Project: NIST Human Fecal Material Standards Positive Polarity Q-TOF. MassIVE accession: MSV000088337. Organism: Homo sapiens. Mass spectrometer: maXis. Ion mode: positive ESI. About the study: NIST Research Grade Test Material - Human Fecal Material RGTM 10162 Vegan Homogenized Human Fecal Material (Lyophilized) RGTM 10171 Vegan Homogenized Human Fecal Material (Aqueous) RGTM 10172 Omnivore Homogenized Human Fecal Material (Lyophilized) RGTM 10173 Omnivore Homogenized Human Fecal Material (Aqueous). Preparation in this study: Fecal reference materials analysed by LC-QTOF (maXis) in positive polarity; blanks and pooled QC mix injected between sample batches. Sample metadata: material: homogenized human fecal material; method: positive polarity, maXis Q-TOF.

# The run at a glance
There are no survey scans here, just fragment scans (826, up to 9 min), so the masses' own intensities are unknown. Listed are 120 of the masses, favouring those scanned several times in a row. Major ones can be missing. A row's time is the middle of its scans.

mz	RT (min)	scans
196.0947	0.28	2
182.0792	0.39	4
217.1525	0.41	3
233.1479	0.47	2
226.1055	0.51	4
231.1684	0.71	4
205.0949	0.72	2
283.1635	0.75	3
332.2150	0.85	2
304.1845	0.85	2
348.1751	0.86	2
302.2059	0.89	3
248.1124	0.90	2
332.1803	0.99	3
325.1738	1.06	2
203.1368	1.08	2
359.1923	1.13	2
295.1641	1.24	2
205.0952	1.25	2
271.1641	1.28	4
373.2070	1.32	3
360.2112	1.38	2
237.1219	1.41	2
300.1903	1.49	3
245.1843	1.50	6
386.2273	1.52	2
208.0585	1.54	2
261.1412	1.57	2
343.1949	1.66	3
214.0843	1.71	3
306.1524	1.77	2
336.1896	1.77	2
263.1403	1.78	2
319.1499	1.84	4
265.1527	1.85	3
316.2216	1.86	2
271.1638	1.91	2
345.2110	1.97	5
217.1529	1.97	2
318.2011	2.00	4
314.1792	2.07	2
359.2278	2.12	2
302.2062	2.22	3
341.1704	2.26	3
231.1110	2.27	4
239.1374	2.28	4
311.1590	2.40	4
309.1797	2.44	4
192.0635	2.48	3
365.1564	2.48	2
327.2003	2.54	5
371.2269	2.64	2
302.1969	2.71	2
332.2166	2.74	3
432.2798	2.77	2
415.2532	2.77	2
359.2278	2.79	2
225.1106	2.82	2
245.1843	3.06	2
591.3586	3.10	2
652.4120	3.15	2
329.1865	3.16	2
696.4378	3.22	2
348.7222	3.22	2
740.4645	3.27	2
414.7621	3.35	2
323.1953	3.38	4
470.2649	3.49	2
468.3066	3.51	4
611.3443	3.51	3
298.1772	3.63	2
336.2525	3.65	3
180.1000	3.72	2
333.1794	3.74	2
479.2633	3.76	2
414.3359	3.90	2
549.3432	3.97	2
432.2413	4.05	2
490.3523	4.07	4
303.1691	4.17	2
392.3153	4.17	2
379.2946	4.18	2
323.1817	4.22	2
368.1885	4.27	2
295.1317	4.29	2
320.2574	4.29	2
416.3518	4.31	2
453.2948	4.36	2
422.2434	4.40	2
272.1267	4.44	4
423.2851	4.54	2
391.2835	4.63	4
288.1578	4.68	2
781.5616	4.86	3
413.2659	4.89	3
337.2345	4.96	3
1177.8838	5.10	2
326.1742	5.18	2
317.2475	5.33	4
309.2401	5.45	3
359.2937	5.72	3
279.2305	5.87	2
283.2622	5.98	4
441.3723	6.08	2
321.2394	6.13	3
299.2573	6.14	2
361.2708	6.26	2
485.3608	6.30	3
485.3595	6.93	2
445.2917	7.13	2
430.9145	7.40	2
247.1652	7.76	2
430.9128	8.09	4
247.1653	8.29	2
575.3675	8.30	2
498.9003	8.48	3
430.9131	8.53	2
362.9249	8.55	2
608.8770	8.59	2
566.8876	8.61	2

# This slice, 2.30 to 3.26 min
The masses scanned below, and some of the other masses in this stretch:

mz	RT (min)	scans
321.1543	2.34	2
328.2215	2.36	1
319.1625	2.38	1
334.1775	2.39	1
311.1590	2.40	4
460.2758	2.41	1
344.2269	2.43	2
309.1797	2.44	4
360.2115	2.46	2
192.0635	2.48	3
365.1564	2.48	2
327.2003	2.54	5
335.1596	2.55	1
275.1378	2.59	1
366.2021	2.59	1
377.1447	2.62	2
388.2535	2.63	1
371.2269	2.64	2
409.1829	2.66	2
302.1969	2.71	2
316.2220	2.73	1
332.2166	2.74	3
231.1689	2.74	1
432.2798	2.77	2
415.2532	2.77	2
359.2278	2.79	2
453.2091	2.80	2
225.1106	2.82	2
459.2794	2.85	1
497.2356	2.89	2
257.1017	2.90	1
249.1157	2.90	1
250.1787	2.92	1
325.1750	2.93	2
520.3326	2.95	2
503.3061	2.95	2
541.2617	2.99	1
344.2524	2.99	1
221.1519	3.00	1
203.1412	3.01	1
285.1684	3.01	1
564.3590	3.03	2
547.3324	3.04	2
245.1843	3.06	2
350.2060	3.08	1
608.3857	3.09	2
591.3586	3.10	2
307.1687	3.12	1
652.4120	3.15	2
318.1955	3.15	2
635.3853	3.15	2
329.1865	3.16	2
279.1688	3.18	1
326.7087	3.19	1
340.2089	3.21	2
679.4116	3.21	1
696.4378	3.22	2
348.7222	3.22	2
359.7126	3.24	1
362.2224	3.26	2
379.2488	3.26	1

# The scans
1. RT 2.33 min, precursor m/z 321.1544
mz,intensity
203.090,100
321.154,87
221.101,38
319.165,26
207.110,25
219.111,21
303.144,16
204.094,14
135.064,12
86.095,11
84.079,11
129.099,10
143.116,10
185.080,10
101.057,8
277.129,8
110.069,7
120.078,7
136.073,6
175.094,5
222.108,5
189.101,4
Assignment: Tentative composition C15H21N4O4+. Estimated probability 0.65.
Annotated peaks: 321.154 precursor; 303.144 C15H19N4O3+; 221.101 C10H13N4O2+; 219.111 C12H15N2O2+; 207.110 C11H15N2O2+; 203.090 C10H11N4O+; 189.101 C11H13N2O+; 175.094 C8H15O4+; 143.116 C7H15N2O+; 129.099 C6H13N2O+; 110.069 C5H8N3+; 86.095 C5H12N+; 84.079 C5H10N+

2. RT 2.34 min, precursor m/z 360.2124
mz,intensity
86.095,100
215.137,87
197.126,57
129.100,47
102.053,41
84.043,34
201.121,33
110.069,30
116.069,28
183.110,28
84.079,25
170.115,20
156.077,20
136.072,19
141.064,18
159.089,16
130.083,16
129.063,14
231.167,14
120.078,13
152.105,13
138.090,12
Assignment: [M+H]+ of C16H29N3O6; a weak lead is Glu-Val-Leu, CC(C)CC(NC(=O)C(NC(=O)C(N)CCC(=O)O)C(C)C)C(=O)O or something close to it. Estimated probability 0.51.
Annotated peaks: 231.167 C11H23N2O3+; 215.137 C10H19N2O3+; 201.121 C9H17N2O3+; 197.126 C10H17N2O2+; 183.110 C9H15N2O2+; 170.115 C9H16NO2+; 159.089 C10H11N2+; 152.105 C9H14NO+; 141.064 C6H9N2O2+; 138.090 C8H12NO+; 129.100 C6H13N2O+; 129.063 C5H9N2O2+; 120.078 C8H10N+; 116.069 C5H10NO2+; 110.069 C5H8N3+; 102.053 C4H8NO2+; 86.095 C5H12N+; 84.079 C5H10N+; 84.043 C4H6NO+
Candidates for C16H29N3O6 [M+H]+, with the chance of each: Glu-Val-Leu, CC(C)CC(NC(=O)C(NC(=O)C(N)CCC(=O)O)C(C)C)C(=O)O: 0.11; Glu-Leu-Val, CC(C)CC(NC(=O)C(N)CCC(=O)O)C(=O)NC(C(=O)O)C(C)C: 0.09; Glu-Val-Ile, CCC(C)C(NC(=O)C(NC(=O)C(N)CCC(=O)O)C(C)C)C(=O)O: 0.04; Glu-Ile-Val, CCC(C)C(NC(=O)C(N)CCC(=O)O)C(=O)NC(C(=O)O)C(C)C: 0.04; not listed: 0.72

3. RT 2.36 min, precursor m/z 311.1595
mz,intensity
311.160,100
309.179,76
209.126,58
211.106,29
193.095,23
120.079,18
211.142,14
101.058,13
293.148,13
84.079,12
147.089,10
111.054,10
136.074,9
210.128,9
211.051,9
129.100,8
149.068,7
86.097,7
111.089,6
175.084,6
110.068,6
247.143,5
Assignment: Tentative composition C15H23N2O5+. This spectrum alone may not be enough to confirm it. Estimated probability 0.77.
Annotated peaks: 311.160 precursor; 293.148 C15H21N2O4+; 247.143 C14H19N2O2+; 211.142 C11H19N2O2+; 211.106 C10H15N2O3+; 209.126 C11H17N2O2+; 193.095 C10H13N2O2+; 175.084 C10H11N2O+; 149.068 C8H9N2O+; 136.074 C8H10NO+; 129.100 C6H13N2O+; 120.079 C8H10N+; 111.054 C5H7N2O+; 101.058 C5H9O2+; 86.097 C5H12N+; 84.079 C5H10N+

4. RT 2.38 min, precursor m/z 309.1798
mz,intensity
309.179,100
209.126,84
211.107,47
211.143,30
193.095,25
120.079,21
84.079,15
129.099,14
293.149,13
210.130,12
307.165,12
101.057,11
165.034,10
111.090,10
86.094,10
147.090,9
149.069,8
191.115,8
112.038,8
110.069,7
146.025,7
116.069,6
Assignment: Tentative composition C16H25N2O4+. This spectrum alone may not be enough to confirm it. Estimated probability 0.55.
Annotated peaks: 309.179 precursor; 293.149 C15H21N2O4+; 211.143 C11H19N2O2+; 211.107 C10H15N2O3+; 209.126 C11H17N2O2+; 193.095 C10H13N2O2+; 191.115 C11H15N2O+; 149.069 C8H9N2O+; 147.090 C9H11N2+; 120.079 C8H10N+; 116.069 C5H10NO2+; 112.038 C5H6NO2+; 111.090 C6H11N2+; 101.057 C5H9O2+; 86.094 C5H12N+; 84.079 C5H10N+

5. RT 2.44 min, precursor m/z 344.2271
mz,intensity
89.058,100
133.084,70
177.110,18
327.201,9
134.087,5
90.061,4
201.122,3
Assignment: [M+NH4]+ of C14H30O8: heptaethylene glycol, OCCOCCOCCOCCOCCOCCOCCO. Estimated probability 0.96. Likely class: Organooxygen compounds.
Annotated peaks: 327.201 C14H31O8+; 177.110 C8H17O4+; 133.084 C6H13O3+; 89.058 C4H9O2+
Candidates for C14H30O8 [M+NH4]+, with the chance of each: heptaethylene glycol, OCCOCCOCCOCCOCCOCCOCCO: 0.96; not listed: 0.04

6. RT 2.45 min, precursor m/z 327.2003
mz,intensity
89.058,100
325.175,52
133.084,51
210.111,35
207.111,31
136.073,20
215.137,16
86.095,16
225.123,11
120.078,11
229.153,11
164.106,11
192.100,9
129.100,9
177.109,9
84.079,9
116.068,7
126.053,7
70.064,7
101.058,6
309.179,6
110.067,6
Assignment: Low-mass fragments fit 89.058 C4H9O2+, 86.095 C5H12N+, 84.079 C5H10N+, 70.064 C4H8N+. No formula scored well. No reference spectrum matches.

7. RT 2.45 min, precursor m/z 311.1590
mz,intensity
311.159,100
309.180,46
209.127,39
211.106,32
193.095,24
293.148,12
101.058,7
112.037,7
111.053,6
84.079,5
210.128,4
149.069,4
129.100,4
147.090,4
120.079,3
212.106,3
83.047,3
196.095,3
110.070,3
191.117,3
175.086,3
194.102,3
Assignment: Tentative composition C15H23N2O5+. This spectrum alone may not be enough to confirm it. Estimated probability 0.68.
Annotated peaks: 311.159 precursor; 293.148 C15H21N2O4+; 211.106 C10H15N2O3+; 209.127 C11H17N2O2+; 196.095 C10H14NO3+; 193.095 C10H13N2O2+; 191.117 C11H15N2O+; 175.086 C10H11N2O+; 149.069 C8H9N2O+; 147.090 C9H11N2+; 129.100 C6H13N2O+; 120.079 C8H10N+; 112.037 C5H6NO2+; 111.053 C5H7N2O+; 101.058 C5H9O2+; 84.079 C5H10N+; 83.047 C5H7O+

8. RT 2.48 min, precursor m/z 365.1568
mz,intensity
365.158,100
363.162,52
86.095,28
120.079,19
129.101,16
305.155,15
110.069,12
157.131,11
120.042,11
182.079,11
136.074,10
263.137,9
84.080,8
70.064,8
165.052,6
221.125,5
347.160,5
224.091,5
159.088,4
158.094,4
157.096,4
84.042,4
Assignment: Elutes with scan 5, and the two masses fit one molecule, C14H30O8, as [M+NH4]+ there and [M+K]+ here. Without that clue: Low-mass fragments fit 86.095 C5H12N+, 84.080 C5H10N+, 70.064 C4H8N+. No formula scored well. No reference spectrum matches.

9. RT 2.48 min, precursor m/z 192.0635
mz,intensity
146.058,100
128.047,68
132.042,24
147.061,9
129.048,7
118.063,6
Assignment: [M+H]+ of C10H9NO3, probably (2-oxo-2,3-dihydro-1H-indol-3-yl)acetic acid, O=C(O)CC1C(O)=Nc2ccccc21. Estimated probability 0.88. Likely class: Indoles and derivatives.
Annotated peaks: 146.058 C9H8NO+; 132.042 C8H6NO+; 128.047 C9H6N+; 118.063 C8H8N+
Candidates for C10H9NO3 [M+H]+, with the chance of each: (2-oxo-2,3-dihydro-1H-indol-3-yl)acetic acid, O=C(O)CC1C(O)=Nc2ccccc21: 0.88; not listed: 0.12

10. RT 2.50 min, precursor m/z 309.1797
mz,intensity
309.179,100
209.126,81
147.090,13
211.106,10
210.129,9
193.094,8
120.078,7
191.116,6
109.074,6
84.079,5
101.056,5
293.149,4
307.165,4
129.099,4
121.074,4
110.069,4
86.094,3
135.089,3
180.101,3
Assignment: Tentative composition C16H25N2O4+. Estimated probability 0.64.
Annotated peaks: 309.179 precursor; 211.106 C10H15N2O3+; 209.126 C11H17N2O2+; 193.094 C10H13N2O2+; 191.116 C11H15N2O+; 147.090 C9H11N2+; 121.074 C7H9N2+; 120.078 C8H10N+; 109.074 C6H9N2+; 86.094 C5H12N+; 84.079 C5H10N+

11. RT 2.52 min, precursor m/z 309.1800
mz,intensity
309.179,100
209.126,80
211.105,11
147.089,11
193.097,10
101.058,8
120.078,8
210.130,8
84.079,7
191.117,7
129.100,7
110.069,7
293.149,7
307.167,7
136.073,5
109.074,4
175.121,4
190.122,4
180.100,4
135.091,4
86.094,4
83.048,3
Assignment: Tentative composition C16H25N2O4+. Estimated probability 0.64.
Annotated peaks: 309.179 precursor; 211.105 C10H15N2O3+; 209.126 C11H17N2O2+; 191.117 C11H15N2O+; 190.122 C12H16NO+; 180.100 C10H14NO2+; 175.121 C11H15N2+; 147.089 C9H11N2+; 136.073 C8H10NO+; 135.091 C8H11N2+; 129.100 C6H13N2O+; 120.078 C8H10N+; 109.074 C6H9N2+; 101.058 C5H9O2+; 86.094 C5H12N+; 84.079 C5H10N+

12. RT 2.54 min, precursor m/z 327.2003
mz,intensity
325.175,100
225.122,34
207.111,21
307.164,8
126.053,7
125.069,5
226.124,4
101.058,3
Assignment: Tentative composition C14H31O8+. This scan alone may not settle the call. Much of the strong signal is not assigned to this ion.

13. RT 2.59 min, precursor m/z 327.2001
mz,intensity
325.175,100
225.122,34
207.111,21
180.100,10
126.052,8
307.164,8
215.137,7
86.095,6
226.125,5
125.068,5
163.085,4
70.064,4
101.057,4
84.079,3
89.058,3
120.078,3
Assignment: Tentative composition C14H31O8+. This scan alone may not settle the call. Much of the strong signal is not assigned to this ion.

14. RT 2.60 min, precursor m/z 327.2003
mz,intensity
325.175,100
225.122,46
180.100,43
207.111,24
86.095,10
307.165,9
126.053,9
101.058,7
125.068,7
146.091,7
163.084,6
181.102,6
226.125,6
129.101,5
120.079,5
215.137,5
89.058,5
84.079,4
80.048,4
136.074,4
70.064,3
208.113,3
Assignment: Tentative composition C14H31O8+. This scan alone may not settle the call. Much of the strong signal is not assigned to this ion.

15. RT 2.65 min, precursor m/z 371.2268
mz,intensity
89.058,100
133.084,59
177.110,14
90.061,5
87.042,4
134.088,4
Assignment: [M+H]+ of C16H34O9: Octaethylene glycol, OCCOCCOCCOCCOCCOCCOCCOCCO. Estimated probability 0.92. Likely class: Organooxygen compounds.
Annotated peaks: 177.110 C8H17O4+; 133.084 C6H13O3+; 89.058 C4H9O2+; 87.042 C4H7O2+
Candidates for C16H34O9 [M+H]+, with the chance of each: Octaethylene glycol, OCCOCCOCCOCCOCCOCCOCCOCCO: 0.92; not listed: 0.08

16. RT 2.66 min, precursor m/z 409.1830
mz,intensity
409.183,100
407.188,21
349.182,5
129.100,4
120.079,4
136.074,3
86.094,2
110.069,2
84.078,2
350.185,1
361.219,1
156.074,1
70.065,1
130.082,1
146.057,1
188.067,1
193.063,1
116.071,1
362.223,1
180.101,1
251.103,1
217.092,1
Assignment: Comes out with scan 15, and together they fit one molecule, C16H34O9, as [M+H]+ there and [M+K]+ here. Going by this scan only: Low-mass fragments fit 86.094 C5H12N+, 84.078 C5H10N+, 70.065 C4H8N+. No formula scored well. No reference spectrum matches.

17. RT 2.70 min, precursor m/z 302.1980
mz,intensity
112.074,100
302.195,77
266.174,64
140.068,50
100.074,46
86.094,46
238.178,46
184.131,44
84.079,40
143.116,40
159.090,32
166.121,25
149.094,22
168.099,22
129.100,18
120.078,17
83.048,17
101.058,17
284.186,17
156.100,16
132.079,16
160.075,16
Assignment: Ion C15H28NO5+, likely [M+H]+ of C15H27NO5; structure open. This scan alone may not settle the call. Estimated probability 0.74.
Annotated peaks: 302.195 precursor; 266.174 C15H24NO3+; 238.178 C14H24NO2+; 184.131 C10H18NO2+; 168.099 C9H14NO2+; 166.121 C10H16NO+; 160.075 C10H10NO+; 156.100 C8H14NO2+; 149.094 C10H13O+; 140.068 C7H10NO2+; 132.079 C9H10N+; 120.078 C8H10N+; 112.074 C6H10NO+; 101.058 C5H9O2+; 100.074 C5H10NO+; 86.094 C5H12N+; 84.079 C5H10N+; 83.048 C5H7O+

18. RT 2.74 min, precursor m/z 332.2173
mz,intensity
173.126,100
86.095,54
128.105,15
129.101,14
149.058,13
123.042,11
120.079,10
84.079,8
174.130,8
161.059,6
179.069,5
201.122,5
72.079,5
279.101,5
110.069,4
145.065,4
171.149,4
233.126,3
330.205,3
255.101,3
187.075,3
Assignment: Ion C15H30N3O5+, likely [M+H]+ of C15H29N3O5; structure open. Estimated probability 0.90. Likely class: Carboxylic acids and derivatives.
Annotated peaks: 201.122 C9H17N2O3+; 179.069 C10H11O3+; 173.126 C8H17N2O2+; 161.059 C10H9O2+; 149.058 C9H9O2+; 129.101 C6H13N2O+; 128.105 C7H14NO+; 123.042 C7H7O2+; 120.079 C8H10N+; 86.095 C5H12N+; 84.079 C5H10N+; 72.079 C4H10N+
Candidates for C15H29N3O5 [M+H]+, with the chance of each: Ser-Ile-Ile, CCC(C)C(NC(=O)C(NC(=O)C(N)CO)C(C)CC)C(=O)O: 0.16; Ser-Ile-Leu, CCC(C)C(NC(=O)C(N)CO)C(=O)NC(CC(C)C)C(=O)O: 0.10; Ser-Leu-Leu, CC(C)CC(NC(=O)C(CC(C)C)NC(=O)C(N)CO)C(=O)O: 0.04; Ser-Leu-Ile, CCC(C)C(NC(=O)C(CC(C)C)NC(=O)C(N)CO)C(=O)O: 0.04; not listed: 0.66

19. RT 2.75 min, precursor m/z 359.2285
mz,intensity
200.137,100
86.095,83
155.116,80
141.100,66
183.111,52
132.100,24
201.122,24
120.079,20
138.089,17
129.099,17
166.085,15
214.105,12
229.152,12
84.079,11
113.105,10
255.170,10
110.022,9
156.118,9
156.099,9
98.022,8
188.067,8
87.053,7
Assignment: [M+H]+ of C16H30N4O5; a weak lead is Asn-Ile-Leu, CCC(C)C(NC(=O)C(N)CC(N)=O)C(=O)NC(CC(C)C)C(=O)O or something close to it. Estimated probability 0.52. Likely class: Polypeptides.
Annotated peaks: 229.152 C11H21N2O3+; 214.105 C10H16NO4+; 201.122 C9H17N2O3+; 200.137 C9H18N3O2+; 188.067 C11H10NO2+; 183.111 C9H15N2O2+; 166.085 C9H12NO2+; 155.116 C8H15N2O+; 141.100 C7H13N2O+; 138.089 C8H12NO+; 132.100 C6H14NO2+; 120.079 C8H10N+; 113.105 C6H13N2+; 110.022 C5H4NO2+; 98.022 C4H4NO2+; 87.053 C3H7N2O+; 86.095 C5H12N+; 84.079 C5H10N+

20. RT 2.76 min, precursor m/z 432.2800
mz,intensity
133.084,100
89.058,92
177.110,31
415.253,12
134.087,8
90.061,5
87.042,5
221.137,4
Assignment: [M+NH4]+ of C18H38O10, probably Nonaethylene glycol, OCCOCCOCCOCCOCCOCCOCCOCCOCCO. Estimated probability 0.88. Likely class: Organooxygen compounds.
Annotated peaks: 221.137 C10H21O5+; 177.110 C8H17O4+; 133.084 C6H13O3+; 89.058 C4H9O2+; 87.042 C4H7O2+
Candidates for C18H38O10 [M+NH4]+, with the chance of each: Nonaethylene glycol, OCCOCCOCCOCCOCCOCCOCCOCCOCCO: 0.88; not listed: 0.12

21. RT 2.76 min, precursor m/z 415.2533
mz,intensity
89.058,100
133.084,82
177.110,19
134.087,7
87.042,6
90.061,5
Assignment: Comes out with scan 20, and the two masses fit one molecule, C18H38O10, as [M+NH4]+ there and [M+H]+ here. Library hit: Nonaethylene glycol; C18H38O10; [M+H]+; OCCOCCOCCOCCOCCOCCOCCOCCOCCO. Compound class: Organic oxygen compounds > Organooxygen compounds.
Annotated peaks: 177.110 C8H17O4+; 133.084 C6H13O3+; 89.058 C4H9O2+; 87.042 C4H7O2+

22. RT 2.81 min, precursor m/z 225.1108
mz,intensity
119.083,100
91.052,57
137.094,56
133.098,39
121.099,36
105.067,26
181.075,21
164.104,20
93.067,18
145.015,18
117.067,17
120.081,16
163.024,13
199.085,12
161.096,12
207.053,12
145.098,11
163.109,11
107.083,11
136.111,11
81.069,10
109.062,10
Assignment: Neutral losses: C5H8O4 to 93.067. Candidate ion formulas, none certain: C12H17O4+ 0.54. If right, neutral C12H16O4, [M+H]+. Assuming C12H17O4+: fragment formulas: 163.109 C11H15O+, 145.098 C11H13+, 137.094 C9H13O+, 121.099 C9H13+, 119.083 C9H11+, 91.052 C7H7+, 81.069 C6H9+. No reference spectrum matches.

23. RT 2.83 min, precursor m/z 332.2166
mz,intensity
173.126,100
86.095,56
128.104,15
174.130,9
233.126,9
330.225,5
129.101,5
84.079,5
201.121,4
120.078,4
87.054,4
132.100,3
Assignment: Ion C15H30N3O5+, likely [M+H]+ of C15H29N3O5; structure open. Estimated probability 0.94. Likely class: Carboxylic acids and derivatives.
Annotated peaks: 233.126 C13H17N2O2+; 201.121 C9H17N2O3+; 173.126 C8H17N2O2+; 129.101 C6H13N2O+; 128.104 C7H14NO+; 120.078 C8H10N+; 87.054 C3H7N2O+; 86.095 C5H12N+; 84.079 C5H10N+
Candidates for C15H29N3O5 [M+H]+, with the chance of each: Ser-Ile-Ile, CCC(C)C(NC(=O)C(NC(=O)C(N)CO)C(C)CC)C(=O)O: 0.16; Ser-Ile-Leu, CCC(C)C(NC(=O)C(N)CO)C(=O)NC(CC(C)C)C(=O)O: 0.10; Ser-Leu-Leu, CC(C)CC(NC(=O)C(CC(C)C)NC(=O)C(N)CO)C(=O)O: 0.04; Ser-Leu-Ile, CCC(C)C(NC(=O)C(CC(C)C)NC(=O)C(N)CO)C(=O)O: 0.04; not listed: 0.66

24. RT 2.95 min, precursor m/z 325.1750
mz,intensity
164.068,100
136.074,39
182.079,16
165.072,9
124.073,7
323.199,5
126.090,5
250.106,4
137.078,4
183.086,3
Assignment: Tentative composition C16H25N2O5+. This spectrum alone may not be enough to confirm it. Estimated probability 0.72.
Annotated peaks: 182.079 C9H12NO3+; 164.068 C9H10NO2+; 136.074 C8H10NO+; 126.090 C7H12NO+; 124.073 C7H10NO+

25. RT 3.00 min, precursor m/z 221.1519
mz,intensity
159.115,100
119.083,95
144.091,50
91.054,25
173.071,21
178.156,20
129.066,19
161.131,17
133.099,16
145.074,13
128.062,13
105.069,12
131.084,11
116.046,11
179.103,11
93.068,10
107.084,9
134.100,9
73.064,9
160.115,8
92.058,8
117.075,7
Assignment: Composition C14H21O2+; not identified further. This scan alone may not settle the call. Estimated probability 0.94.
Annotated peaks: 179.103 C11H15O2+; 161.131 C12H17+; 159.115 C12H15+; 133.099 C10H13+; 131.084 C10H11+; 119.083 C9H11+; 107.084 C8H11+; 105.069 C8H9+; 93.068 C7H9+; 91.054 C7H7+; 73.064 C4H9O+

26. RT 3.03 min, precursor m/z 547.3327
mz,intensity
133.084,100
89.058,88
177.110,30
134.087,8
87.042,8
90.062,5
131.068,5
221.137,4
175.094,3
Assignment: [M+H]+ of C24H50O13, probably dodecaethylene glycol, OCCOCCOCCOCCOCCOCCOCCOCCOCCOCCOCCOCCO. Estimated probability 0.83. Likely class: Organooxygen compounds.
Annotated peaks: 177.110 C8H17O4+; 133.084 C6H13O3+; 131.068 C6H11O3+; 89.058 C4H9O2+; 87.042 C4H7O2+
Candidates for C24H50O13 [M+H]+, with the chance of each: dodecaethylene glycol, OCCOCCOCCOCCOCCOCCOCCOCCOCCOCCOCCOCCO: 0.83; not listed: 0.17

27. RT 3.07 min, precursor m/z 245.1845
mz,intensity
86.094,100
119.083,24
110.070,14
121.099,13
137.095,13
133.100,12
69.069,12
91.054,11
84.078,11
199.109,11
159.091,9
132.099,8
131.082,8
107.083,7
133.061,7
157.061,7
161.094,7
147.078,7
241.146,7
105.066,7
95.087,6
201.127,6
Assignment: Tentative composition C12H25N2O3+. Estimated probability 0.56. Likely class: Carboxylic acids and derivatives.
Annotated peaks: 137.095 C9H13O+; 133.100 C10H13+; 132.099 C6H14NO2+; 121.099 C9H13+; 119.083 C9H11+; 91.054 C7H7+; 86.094 C5H12N+; 69.069 C5H9+

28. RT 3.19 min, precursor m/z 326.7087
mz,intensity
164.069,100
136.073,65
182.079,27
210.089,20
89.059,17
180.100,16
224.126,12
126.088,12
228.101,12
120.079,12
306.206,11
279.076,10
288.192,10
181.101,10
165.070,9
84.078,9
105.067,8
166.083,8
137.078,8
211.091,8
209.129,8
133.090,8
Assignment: Low-mass fragments fit 120.079 C8H10N+, 89.059 C4H9O2+. No formula scored well. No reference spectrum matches.

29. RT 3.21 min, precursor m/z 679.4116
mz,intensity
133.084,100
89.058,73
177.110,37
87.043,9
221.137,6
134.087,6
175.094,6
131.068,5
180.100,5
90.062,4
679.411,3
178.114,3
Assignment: Tentatively HO-PEG15-OH, OCCOCCOCCOCCOCCOCCOCCOCCOCCOCCOCCOCCOCCOCCOCCO (C30H62O16, [M+H]+). Estimated probability 0.68.
Annotated peaks: 679.411 precursor; 221.137 C10H21O5+; 177.110 C8H17O4+; 175.094 C8H15O4+; 133.084 C6H13O3+; 131.068 C6H11O3+; 89.058 C4H9O2+; 87.043 C4H7O2+
Candidates for C30H62O16 [M+H]+, with the chance of each: HO-PEG15-OH, OCCOCCOCCOCCOCCOCCOCCOCCOCCOCCOCCOCCOCCOCCOCCO: 0.68; not listed: 0.32

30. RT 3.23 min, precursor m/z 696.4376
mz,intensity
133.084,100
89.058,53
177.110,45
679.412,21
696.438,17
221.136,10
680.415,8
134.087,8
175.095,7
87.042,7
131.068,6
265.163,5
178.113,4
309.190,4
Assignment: Appears at about the same time as scan 29, and together they fit one molecule, C30H62O16, as [M+H]+ there and [M+NH4]+ here. [M+NH4]+ of C30H62O16, probably HO-PEG15-OH, OCCOCCOCCOCCOCCOCCOCCOCCOCCOCCOCCOCCOCCOCCOCCO. Estimated probability 0.76. Likely class: Organooxygen compounds.
Annotated peaks: 696.438 precursor; 265.163 C12H25O6+; 221.136 C10H21O5+; 177.110 C8H17O4+; 175.095 C8H15O4+; 133.084 C6H13O3+; 131.068 C6H11O3+; 89.058 C4H9O2+; 87.042 C4H7O2+
Candidates for C30H62O16 [M+NH4]+, with the chance of each: HO-PEG15-OH, OCCOCCOCCOCCOCCOCCOCCOCCOCCOCCOCCOCCOCCOCCOCCO: 0.76; not listed: 0.24

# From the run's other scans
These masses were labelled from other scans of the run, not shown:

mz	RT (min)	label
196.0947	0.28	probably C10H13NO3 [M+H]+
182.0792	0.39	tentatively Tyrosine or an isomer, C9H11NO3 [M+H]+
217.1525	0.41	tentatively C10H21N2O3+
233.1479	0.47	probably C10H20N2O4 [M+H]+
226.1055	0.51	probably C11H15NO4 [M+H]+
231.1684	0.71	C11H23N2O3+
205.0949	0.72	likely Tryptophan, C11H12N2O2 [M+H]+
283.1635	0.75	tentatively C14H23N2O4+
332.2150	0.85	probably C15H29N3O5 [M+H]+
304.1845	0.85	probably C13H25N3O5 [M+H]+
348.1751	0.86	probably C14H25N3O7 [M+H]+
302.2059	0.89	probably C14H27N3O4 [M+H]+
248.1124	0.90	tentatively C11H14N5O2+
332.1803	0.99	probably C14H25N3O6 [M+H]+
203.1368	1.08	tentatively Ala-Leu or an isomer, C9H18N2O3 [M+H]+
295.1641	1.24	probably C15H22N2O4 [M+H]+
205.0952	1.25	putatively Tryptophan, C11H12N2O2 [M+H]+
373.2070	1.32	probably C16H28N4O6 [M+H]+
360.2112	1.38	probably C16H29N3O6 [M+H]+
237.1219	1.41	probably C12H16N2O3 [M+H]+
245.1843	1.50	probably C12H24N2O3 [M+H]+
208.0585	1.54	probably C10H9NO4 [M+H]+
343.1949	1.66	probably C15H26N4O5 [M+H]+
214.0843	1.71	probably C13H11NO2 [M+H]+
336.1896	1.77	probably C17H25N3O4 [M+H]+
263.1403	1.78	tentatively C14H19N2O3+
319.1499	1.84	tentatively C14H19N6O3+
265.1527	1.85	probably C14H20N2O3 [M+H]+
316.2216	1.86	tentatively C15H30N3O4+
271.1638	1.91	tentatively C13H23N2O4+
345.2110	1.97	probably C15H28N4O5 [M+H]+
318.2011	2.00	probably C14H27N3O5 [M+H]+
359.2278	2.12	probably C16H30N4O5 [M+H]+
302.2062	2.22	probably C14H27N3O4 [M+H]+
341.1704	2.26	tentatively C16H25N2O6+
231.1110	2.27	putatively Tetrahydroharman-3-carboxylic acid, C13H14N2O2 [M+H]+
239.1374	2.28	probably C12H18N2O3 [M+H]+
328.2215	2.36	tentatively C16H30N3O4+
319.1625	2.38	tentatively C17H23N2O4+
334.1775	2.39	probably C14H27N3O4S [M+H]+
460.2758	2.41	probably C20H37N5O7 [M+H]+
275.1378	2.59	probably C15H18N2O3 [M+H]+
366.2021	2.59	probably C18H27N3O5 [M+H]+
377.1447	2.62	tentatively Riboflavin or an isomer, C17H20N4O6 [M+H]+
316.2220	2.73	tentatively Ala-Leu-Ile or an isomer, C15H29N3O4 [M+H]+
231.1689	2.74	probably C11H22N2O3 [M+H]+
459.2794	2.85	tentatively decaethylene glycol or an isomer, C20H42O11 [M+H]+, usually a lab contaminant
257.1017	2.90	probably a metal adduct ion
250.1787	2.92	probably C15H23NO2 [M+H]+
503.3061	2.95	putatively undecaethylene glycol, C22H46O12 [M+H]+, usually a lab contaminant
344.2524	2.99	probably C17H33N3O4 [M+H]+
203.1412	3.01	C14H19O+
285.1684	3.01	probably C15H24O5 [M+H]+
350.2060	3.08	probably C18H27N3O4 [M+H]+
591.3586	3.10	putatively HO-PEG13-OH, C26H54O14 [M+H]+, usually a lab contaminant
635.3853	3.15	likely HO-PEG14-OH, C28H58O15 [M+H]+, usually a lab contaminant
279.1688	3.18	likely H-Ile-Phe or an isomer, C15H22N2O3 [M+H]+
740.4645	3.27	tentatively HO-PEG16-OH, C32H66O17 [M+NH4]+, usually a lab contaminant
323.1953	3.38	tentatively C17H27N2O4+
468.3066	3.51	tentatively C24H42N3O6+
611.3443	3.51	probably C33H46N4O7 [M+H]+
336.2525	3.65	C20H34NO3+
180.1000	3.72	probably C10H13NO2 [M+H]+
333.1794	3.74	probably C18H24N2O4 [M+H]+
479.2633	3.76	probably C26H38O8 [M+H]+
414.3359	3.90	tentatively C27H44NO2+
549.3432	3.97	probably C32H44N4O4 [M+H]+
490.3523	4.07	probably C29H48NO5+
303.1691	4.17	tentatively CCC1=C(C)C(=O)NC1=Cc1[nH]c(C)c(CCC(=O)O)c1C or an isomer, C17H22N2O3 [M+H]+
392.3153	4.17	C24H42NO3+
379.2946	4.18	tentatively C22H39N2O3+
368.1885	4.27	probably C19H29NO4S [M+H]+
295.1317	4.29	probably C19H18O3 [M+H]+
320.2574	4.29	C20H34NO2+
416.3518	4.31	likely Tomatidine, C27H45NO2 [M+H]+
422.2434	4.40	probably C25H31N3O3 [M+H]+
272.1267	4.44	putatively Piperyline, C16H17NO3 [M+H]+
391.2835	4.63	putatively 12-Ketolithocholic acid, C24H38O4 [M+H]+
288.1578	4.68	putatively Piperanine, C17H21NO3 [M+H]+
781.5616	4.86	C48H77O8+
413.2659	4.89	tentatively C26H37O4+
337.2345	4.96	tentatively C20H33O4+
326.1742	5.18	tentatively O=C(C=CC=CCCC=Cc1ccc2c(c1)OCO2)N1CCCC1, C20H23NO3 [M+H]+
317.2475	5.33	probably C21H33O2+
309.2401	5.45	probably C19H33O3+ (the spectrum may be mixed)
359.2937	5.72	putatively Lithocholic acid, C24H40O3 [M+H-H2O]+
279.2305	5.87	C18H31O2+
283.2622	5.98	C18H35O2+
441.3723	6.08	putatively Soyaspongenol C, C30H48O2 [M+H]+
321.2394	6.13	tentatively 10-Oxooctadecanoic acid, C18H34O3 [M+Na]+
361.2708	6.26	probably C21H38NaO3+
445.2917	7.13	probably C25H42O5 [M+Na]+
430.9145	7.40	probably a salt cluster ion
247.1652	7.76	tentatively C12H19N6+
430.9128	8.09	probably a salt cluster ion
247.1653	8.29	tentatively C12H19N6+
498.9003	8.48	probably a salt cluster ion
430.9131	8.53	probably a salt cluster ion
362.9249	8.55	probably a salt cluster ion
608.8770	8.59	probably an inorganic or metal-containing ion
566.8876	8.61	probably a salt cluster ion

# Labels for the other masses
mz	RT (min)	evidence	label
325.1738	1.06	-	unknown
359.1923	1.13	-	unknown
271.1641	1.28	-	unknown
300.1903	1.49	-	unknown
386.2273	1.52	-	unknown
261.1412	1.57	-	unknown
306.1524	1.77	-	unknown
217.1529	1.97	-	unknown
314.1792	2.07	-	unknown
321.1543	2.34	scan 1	tentatively C15H21N4O4+
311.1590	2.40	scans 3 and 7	tentatively C15H23N2O5+
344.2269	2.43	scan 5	heptaethylene glycol, C14H30O8 [M+NH4]+, usually a lab contaminant
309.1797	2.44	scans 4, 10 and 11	tentatively C16H25N2O4+
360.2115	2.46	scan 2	tentatively Glu-Val-Leu or an isomer, C16H29N3O6 [M+H]+
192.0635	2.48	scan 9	likely (2-oxo-2,3-dihydro-1H-indol-3-yl)acetic acid, C10H9NO3 [M+H]+
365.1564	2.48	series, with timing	probably [M+K]+ of the molecule that gives 344.2269 (heptaethylene glycol), usually a lab contaminant
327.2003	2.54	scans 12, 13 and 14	tentatively C14H31O8+ (the spectrum may be mixed), in a PEG-type series, so probably a contaminant
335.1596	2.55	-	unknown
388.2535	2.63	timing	probably [M+NH4]+ of the molecule that gives 371.2269 (Octaethylene glycol), usually a lab contaminant
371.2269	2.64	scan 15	Octaethylene glycol, C16H34O9 [M+H]+, usually a lab contaminant
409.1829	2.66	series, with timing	probably [M+K]+ of the molecule that gives 371.2269 (Octaethylene glycol), usually a lab contaminant
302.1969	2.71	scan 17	probably C15H27NO5 [M+H]+
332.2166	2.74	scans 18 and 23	probably C15H29N3O5 [M+H]+
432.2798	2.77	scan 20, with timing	probably [M+NH4]+ of the molecule that gives 415.2532 (putatively Nonaethylene glycol), usually a lab contaminant
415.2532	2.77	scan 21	putatively Nonaethylene glycol, C18H38O10 [M+H]+, usually a lab contaminant
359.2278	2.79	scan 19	tentatively Asn-Ile-Leu or an isomer, C16H30N4O5 [M+H]+
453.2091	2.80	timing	probably [M+K]+ of the molecule that gives 415.2532 (putatively Nonaethylene glycol), usually a lab contaminant
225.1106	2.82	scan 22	unknown
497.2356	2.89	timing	probably [M+K]+ of the molecule that gives 459.2794 (tentatively decaethylene glycol or an isomer), usually a lab contaminant
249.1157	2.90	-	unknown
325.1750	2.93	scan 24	tentatively C16H25N2O5+
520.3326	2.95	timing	probably [M+NH4]+ of the molecule that gives 503.3061 (putatively undecaethylene glycol), usually a lab contaminant
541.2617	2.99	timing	probably [M+K]+ of the molecule that gives 503.3061 (putatively undecaethylene glycol), usually a lab contaminant
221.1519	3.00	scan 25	probably C14H21O2+
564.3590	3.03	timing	probably [M+NH4]+ of the molecule that gives 547.3324 (likely dodecaethylene glycol), usually a lab contaminant
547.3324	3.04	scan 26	likely dodecaethylene glycol, C24H50O13 [M+H]+, usually a lab contaminant
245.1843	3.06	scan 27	tentatively C12H25N2O3+
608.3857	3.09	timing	probably [M+NH4]+ of the molecule that gives 591.3586 (putatively HO-PEG13-OH), usually a lab contaminant
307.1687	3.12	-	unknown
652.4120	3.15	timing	probably [M+NH4]+ of the molecule that gives 635.3853 (likely HO-PEG14-OH), usually a lab contaminant
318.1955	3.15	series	probably an ethoxylated polymer, one of a series 44.026 Da apart in neutral mass
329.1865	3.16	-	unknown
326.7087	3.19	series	probably an ethoxylated polymer, one of a series 44.026 Da apart in neutral mass
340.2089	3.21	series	probably an ethoxylated polymer, one of a series 44.026 Da apart in neutral mass
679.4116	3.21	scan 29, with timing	probably [M+H]+ of the molecule that gives 696.4378 (likely HO-PEG15-OH), usually a lab contaminant
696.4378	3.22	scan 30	likely HO-PEG15-OH, C30H62O16 [M+NH4]+, usually a lab contaminant
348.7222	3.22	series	probably an ethoxylated polymer, one of a series 44.026 Da apart in neutral mass
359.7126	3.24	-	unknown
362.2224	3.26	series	probably an ethoxylated polymer, one of a series 44.026 Da apart in neutral mass
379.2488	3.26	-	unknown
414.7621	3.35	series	probably an ethoxylated polymer, one of a series 44.026 Da apart in neutral mass
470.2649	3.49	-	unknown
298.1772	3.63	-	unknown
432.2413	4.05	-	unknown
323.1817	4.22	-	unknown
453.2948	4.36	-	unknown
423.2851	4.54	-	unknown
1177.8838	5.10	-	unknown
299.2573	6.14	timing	probably [M+H]+ of the molecule that gives 321.2394 (tentatively 10-Oxooctadecanoic acid)
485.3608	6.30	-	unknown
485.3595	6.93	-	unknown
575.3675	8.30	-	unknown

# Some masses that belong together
- At 2.43 min, 2 masses probably come from one molecule, heptaethylene glycol (C14H30O8), usually a lab contaminant: 344.2269 [M+NH4]+ and 365.1564 [M+K]+.
- At 2.64 min, 3 masses probably come from one molecule, Octaethylene glycol (C16H34O9), usually a lab contaminant: 371.2269 [M+H]+, 388.2535 [M+NH4]+ and 409.1829 [M+K]+.
- At 2.77 min, 3 masses probably come from one molecule, putatively Nonaethylene glycol (C18H38O10), usually a lab contaminant: 415.2532 [M+H]+, 432.2798 [M+NH4]+ and 453.2091 [M+K]+.
- At 2.85 min, 2 masses probably come from one molecule, tentatively decaethylene glycol or an isomer (C20H42O11), usually a lab contaminant: 459.2794 [M+H]+ and 497.2356 [M+K]+.
- At 2.95 min, 3 masses probably come from one molecule, putatively undecaethylene glycol (C22H46O12), usually a lab contaminant: 503.3061 [M+H]+, 520.3326 [M+NH4]+ and 541.2617 [M+K]+.
- At 3.04 min, 2 masses probably come from one molecule, likely dodecaethylene glycol (C24H50O13), usually a lab contaminant: 547.3324 [M+H]+ and 564.3590 [M+NH4]+.
- At 3.10 min, 2 masses probably come from one molecule, putatively HO-PEG13-OH (C26H54O14), usually a lab contaminant: 591.3586 [M+H]+ and 608.3857 [M+NH4]+.
- At 3.15 min, 2 masses probably come from one molecule, likely HO-PEG14-OH (C28H58O15), usually a lab contaminant: 635.3853 [M+H]+ and 652.4120 [M+NH4]+.
- At 3.22 min, 2 masses probably come from one molecule, likely HO-PEG15-OH (C30H62O16), usually a lab contaminant: 696.4378 [M+NH4]+ and 679.4116 [M+H]+.
- At 6.13 min, 2 masses probably come from one molecule, tentatively 10-Oxooctadecanoic acid (C18H34O3): 321.2394 [M+Na]+ and 299.2573 [M+H]+.